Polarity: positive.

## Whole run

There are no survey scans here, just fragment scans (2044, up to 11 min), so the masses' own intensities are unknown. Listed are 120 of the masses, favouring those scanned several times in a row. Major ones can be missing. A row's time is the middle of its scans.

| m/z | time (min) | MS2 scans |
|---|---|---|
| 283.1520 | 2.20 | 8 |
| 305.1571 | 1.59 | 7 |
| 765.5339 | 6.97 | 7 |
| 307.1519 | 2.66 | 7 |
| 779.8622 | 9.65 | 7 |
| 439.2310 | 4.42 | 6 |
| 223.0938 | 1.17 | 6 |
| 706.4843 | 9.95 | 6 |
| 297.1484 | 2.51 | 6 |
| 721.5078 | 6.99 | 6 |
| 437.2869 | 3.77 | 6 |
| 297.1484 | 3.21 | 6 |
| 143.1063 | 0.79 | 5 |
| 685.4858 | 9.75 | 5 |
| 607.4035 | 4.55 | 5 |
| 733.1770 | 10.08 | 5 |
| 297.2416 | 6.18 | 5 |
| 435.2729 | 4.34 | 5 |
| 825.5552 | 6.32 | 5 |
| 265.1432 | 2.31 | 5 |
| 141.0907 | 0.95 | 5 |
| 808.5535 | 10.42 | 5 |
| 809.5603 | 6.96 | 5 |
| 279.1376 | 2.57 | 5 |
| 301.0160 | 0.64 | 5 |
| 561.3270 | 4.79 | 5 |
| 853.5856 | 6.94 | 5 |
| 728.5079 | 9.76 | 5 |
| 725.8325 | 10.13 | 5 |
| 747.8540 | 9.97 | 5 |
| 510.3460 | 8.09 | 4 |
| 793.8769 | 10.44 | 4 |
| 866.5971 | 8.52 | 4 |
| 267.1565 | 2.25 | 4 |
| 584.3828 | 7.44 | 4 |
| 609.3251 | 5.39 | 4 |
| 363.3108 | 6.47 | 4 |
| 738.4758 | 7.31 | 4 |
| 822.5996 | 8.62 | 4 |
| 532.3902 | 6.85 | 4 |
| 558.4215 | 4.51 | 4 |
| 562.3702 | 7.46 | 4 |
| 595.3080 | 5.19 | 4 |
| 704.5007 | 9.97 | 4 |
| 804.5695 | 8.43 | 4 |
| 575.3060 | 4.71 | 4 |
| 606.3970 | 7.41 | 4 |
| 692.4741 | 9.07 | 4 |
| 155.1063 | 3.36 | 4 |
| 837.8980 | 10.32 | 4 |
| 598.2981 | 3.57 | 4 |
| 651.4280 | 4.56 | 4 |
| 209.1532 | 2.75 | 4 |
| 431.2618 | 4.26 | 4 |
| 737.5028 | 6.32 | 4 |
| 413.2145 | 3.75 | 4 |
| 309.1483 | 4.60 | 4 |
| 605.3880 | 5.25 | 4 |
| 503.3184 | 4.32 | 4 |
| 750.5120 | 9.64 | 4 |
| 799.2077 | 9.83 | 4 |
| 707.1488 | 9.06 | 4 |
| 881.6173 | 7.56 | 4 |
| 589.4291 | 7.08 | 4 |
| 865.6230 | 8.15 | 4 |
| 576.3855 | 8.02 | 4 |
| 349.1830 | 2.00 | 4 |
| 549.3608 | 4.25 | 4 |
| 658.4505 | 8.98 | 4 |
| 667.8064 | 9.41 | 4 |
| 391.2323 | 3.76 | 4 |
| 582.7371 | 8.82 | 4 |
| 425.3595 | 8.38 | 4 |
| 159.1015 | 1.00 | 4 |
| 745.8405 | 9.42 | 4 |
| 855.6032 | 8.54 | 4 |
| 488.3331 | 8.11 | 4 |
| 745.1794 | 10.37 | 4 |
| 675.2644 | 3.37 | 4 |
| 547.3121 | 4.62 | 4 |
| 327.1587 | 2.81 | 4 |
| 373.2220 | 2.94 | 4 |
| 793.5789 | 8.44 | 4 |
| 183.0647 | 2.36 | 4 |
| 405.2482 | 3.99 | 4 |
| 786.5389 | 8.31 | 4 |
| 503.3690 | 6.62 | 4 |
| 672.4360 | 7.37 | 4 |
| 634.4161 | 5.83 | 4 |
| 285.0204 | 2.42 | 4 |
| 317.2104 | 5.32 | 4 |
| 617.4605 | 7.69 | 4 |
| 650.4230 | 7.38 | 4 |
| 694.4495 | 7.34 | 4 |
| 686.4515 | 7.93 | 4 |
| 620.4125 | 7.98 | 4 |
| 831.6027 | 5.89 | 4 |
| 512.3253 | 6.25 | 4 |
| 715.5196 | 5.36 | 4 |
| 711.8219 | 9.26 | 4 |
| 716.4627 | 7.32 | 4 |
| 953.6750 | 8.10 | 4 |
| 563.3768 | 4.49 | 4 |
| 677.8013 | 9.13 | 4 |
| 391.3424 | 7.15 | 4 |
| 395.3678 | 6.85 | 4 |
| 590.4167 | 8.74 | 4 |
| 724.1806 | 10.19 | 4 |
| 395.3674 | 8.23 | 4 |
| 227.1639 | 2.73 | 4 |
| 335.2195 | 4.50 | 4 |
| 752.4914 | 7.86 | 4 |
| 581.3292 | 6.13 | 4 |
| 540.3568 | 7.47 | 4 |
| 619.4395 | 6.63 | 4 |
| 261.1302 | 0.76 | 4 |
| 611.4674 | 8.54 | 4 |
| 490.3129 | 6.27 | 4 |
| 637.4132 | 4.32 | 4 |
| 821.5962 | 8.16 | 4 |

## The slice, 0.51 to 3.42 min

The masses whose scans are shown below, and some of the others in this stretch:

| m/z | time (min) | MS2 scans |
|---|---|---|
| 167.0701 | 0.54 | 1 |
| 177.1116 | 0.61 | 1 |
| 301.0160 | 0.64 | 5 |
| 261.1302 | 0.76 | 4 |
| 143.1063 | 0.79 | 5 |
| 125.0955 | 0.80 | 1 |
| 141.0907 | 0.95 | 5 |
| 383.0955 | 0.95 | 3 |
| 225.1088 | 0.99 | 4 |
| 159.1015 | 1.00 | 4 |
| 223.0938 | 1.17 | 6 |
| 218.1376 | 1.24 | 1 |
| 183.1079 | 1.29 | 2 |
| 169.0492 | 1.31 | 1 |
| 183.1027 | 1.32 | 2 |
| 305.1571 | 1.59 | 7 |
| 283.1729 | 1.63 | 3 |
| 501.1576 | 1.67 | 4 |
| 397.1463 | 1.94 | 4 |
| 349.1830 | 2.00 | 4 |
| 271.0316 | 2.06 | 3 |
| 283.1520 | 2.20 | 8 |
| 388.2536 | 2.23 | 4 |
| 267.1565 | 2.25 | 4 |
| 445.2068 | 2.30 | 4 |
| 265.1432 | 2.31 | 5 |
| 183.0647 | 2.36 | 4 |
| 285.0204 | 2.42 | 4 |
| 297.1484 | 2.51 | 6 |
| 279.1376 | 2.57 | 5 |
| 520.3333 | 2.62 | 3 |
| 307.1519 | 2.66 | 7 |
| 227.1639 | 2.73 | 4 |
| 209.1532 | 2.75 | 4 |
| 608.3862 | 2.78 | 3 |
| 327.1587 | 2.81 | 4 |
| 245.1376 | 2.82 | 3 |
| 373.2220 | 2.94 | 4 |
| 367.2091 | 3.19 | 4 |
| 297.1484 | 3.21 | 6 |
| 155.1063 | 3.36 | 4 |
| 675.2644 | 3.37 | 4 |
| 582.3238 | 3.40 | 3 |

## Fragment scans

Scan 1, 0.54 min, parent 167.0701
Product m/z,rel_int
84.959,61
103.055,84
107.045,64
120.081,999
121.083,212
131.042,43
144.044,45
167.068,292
Low-mass fragments fit 103.055 C8H7+. Formula: undetermined. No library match.

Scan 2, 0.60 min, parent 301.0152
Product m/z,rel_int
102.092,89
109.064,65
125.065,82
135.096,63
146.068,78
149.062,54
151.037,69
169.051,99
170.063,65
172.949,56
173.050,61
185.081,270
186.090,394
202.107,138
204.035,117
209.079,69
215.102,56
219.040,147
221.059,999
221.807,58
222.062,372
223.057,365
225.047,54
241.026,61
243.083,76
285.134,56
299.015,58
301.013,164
Neutral losses: SO3 to 221.059. Formula: undetermined. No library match.

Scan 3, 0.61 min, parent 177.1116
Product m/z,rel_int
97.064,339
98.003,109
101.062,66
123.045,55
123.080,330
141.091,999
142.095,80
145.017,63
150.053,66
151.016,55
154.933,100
Ion C8H17O4+, likely [M+H]+ of C8H16O4; structure open. A better scan would help confirm this.
Ranked candidates for C8H16O4 [M+H]+: 0.07 CC(O)C1(O)CCC(O)OC1C (in silico); 0.04 2,3-Dihydropyrenophorolic acid, CC(O)CCC(O)CCC(=O)O; 0.89 none of these
Peaks: 141.091 = C8H13O2+ (loss of 2 H2O); 123.080 = C8H11O+ (loss of 3 H2O); 97.064 = C6H9O+

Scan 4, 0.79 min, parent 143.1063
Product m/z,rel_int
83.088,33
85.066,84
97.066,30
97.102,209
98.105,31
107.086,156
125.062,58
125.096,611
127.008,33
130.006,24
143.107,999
Ion C8H15O2+, likely [M+H]+ of C8H14O2; structure open. A better scan would help confirm this.
Ranked candidates for C8H14O2 [M+H]+: 0.07 CCCC1CCCC(=O)O1; 0.03 gamma-Octanolactone, CCCCC1CCC(=O)O1; 0.03 4-hydroxy-6-methylhept-3-en-2-one, CC(=O)C=C(O)CC(C)C; 0.87 none of these
Peaks: 143.107 = precursor; 125.096 = C8H13O+ (loss of H2O); 107.086 = C8H11+ (loss of 2 H2O); 97.102 = C7H13+ (loss of CH2O2); 97.066 = C6H9O+ (loss of C2H6O)

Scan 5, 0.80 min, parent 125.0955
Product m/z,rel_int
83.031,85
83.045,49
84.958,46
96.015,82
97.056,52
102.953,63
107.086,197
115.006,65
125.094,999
Neutral losses: H2O to 107.086. Low-mass fragments fit 107.086 C8H11+. Formula: undetermined. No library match.

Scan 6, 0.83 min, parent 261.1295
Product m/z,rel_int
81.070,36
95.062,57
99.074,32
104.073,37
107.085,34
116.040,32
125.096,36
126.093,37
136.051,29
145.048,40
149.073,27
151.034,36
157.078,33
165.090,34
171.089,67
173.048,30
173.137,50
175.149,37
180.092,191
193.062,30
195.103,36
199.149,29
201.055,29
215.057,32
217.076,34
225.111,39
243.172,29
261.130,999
Ion formula probably C10H22NaO6+. This ion alone may not settle the call.

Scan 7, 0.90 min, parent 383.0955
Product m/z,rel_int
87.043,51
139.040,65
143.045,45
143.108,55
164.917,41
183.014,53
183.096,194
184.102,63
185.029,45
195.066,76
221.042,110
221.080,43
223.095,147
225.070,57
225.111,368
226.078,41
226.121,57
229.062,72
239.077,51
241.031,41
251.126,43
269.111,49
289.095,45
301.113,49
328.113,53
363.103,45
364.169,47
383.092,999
Ion formula probably C15H20NaO10+. A better scan would help confirm this.

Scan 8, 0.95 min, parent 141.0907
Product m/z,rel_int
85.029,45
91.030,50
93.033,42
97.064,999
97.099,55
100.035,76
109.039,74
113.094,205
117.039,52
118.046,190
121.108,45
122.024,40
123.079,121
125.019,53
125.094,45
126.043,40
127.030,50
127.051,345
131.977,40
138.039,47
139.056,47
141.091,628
Ion formula C8H13O2+; adduct and structure open. A better scan would help confirm this.
Peaks: 141.091 = precursor; 97.064 = C6H9O+ (loss of C2H4O); 93.033 = C6H5O+; 85.029 = C4H5O2+ (loss of C4H8)

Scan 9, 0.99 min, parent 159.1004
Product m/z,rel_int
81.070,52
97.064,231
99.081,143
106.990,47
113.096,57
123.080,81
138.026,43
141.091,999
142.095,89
Neutral losses: H2O to 141.091. Low-mass fragments fit 113.096 C7H13O+, 99.081 C6H11O+, 97.064 C6H9O+, 81.070 C6H9+. Formula: undetermined. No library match.

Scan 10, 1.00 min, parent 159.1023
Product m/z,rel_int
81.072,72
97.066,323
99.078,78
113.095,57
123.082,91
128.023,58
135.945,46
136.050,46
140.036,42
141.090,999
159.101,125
Ion formula probably C8H15O3+. A better scan would help confirm this.

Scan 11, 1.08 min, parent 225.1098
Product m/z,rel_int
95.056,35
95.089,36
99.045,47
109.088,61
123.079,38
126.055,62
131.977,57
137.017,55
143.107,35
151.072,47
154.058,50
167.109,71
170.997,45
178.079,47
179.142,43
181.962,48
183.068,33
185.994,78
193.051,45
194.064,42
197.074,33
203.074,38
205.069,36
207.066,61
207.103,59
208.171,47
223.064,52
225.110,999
Ion formula probably C10H18NaO4+. A better scan would help confirm this.

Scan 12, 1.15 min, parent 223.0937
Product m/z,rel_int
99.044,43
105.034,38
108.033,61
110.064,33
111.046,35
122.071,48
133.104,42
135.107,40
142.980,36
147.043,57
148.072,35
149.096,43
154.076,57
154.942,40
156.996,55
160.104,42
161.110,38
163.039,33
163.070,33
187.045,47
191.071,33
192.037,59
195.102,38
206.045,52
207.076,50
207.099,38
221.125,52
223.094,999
Ion formula probably C10H16NaO4+. A better scan would help confirm this.

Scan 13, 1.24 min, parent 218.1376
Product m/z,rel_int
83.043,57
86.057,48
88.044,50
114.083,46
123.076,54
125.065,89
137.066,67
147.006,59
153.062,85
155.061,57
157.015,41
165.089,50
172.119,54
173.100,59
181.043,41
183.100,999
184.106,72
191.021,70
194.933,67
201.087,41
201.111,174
Ion formula probably C10H20NO4+. A better scan would help confirm this.

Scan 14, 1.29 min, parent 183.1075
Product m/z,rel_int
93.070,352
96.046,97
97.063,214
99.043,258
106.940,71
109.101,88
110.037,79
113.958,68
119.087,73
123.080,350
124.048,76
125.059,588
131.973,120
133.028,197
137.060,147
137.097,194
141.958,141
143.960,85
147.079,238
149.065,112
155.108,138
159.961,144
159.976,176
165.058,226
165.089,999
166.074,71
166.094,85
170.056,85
Low-mass fragments fit 109.101 C8H13+. Formula: undetermined. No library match.

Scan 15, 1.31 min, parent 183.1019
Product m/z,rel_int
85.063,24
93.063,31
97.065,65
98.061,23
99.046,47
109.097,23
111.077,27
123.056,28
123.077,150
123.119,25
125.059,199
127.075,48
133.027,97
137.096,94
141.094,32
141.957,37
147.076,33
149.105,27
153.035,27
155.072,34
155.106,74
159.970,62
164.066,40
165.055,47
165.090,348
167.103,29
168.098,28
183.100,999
Ion C10H15O3+, likely [M+H]+ of C10H14O3; structure open. A better scan would help confirm this.
Peaks: 183.100 = precursor; 165.090 = C10H13O2+ (loss of H2O); 155.106 = C9H15O2+ (loss of CO); 137.096 = C9H13O+ (loss of CH2O2); 127.075 = C7H11O2+ (loss of C3H4O); 125.059 = C7H9O2+ (loss of C3H6O); 97.065 = C6H9O+ (loss of C4H6O2)

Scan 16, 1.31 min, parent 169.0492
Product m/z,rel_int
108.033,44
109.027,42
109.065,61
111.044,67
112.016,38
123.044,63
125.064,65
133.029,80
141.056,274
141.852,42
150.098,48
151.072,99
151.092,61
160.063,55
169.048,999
Ion formula probably C8H9O4+.

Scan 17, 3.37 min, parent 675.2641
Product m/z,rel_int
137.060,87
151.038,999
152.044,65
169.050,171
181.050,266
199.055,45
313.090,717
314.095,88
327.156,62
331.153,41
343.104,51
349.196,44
Ion formula C34H43O14+; adduct and structure open.
Peaks: 331.153 = C19H23O5+; 313.090 = C14H17O8+; 181.050 = C9H9O4+; 169.050 = C8H9O4+; 151.038 = C8H7O3+; 137.060 = C8H9O2+

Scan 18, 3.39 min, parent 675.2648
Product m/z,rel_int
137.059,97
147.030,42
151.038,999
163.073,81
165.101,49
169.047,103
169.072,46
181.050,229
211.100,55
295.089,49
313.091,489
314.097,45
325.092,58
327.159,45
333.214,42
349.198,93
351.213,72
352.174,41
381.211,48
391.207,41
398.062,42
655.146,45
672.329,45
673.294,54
Ion formula C34H43O14+; adduct and structure open. Likely class: Lignan glycosides.
Ranked candidates for C34H42O14 [M+H]+: 0.19 COc1cc(CC(CO)C(CO)Cc2ccc(OC3OC(COC(=O)c4ccc(O)c(OC)c4)C(O)C(O)C3O)c(OC)c2)ccc1O; 0.81 none of these
Peaks: 381.211 = C17H33O9+; 327.159 = C20H23O4+; 325.092 = C15H17O8+; 313.091 = C14H17O8+; 181.050 = C9H9O4+; 151.038 = C8H7O3+; 137.059 = C8H9O2+

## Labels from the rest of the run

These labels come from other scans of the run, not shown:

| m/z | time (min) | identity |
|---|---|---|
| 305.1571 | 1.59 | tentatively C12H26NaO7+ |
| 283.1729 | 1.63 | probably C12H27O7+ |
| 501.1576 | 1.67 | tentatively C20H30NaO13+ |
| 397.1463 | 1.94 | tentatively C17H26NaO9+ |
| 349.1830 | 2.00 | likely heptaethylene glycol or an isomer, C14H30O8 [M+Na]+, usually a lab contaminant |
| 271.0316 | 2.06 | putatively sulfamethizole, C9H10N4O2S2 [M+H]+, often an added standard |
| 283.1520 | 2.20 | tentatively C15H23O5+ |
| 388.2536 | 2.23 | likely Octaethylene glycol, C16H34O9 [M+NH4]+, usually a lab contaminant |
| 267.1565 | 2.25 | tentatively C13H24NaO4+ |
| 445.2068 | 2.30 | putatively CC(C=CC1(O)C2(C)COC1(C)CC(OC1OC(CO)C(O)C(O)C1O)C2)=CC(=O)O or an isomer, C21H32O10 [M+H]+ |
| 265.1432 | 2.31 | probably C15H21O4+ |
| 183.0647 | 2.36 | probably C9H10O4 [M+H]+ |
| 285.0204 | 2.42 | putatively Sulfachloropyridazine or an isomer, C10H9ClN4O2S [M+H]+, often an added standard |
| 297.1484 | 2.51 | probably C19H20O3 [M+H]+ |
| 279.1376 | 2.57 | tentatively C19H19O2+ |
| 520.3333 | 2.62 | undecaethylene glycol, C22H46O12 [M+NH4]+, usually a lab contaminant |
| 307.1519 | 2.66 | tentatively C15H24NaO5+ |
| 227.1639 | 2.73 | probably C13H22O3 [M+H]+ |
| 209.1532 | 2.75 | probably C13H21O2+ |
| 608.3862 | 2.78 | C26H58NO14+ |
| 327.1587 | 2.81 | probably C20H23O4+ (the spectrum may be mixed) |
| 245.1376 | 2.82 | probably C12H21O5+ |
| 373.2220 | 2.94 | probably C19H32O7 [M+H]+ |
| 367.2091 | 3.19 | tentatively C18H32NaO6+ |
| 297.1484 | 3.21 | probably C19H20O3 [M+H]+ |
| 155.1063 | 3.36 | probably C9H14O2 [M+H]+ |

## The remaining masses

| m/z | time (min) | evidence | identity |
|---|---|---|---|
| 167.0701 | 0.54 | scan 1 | unassigned |
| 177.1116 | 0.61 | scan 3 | probably C8H16O4 [M+H]+ |
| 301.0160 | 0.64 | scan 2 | unassigned |
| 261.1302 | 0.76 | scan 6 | tentatively C10H22NaO6+ |
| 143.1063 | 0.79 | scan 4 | probably C8H14O2 [M+H]+ |
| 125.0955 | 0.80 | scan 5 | unassigned |
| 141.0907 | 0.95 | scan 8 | probably C8H13O2+ |
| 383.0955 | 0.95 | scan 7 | tentatively C15H20NaO10+ |
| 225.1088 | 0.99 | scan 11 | tentatively C10H18NaO4+ |
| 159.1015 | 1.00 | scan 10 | tentatively C8H15O3+ |
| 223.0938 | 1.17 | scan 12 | tentatively C10H16NaO4+ |
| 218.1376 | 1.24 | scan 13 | tentatively C10H20NO4+ |
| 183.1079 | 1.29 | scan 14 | unassigned |
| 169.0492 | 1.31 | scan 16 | tentatively C8H9O4+ |
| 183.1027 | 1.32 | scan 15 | probably C10H14O3 [M+H]+ |
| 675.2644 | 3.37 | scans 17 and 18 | C34H43O14+ |
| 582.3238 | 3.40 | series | probably an ethoxylated polymer, in a series with steps of C2H4O |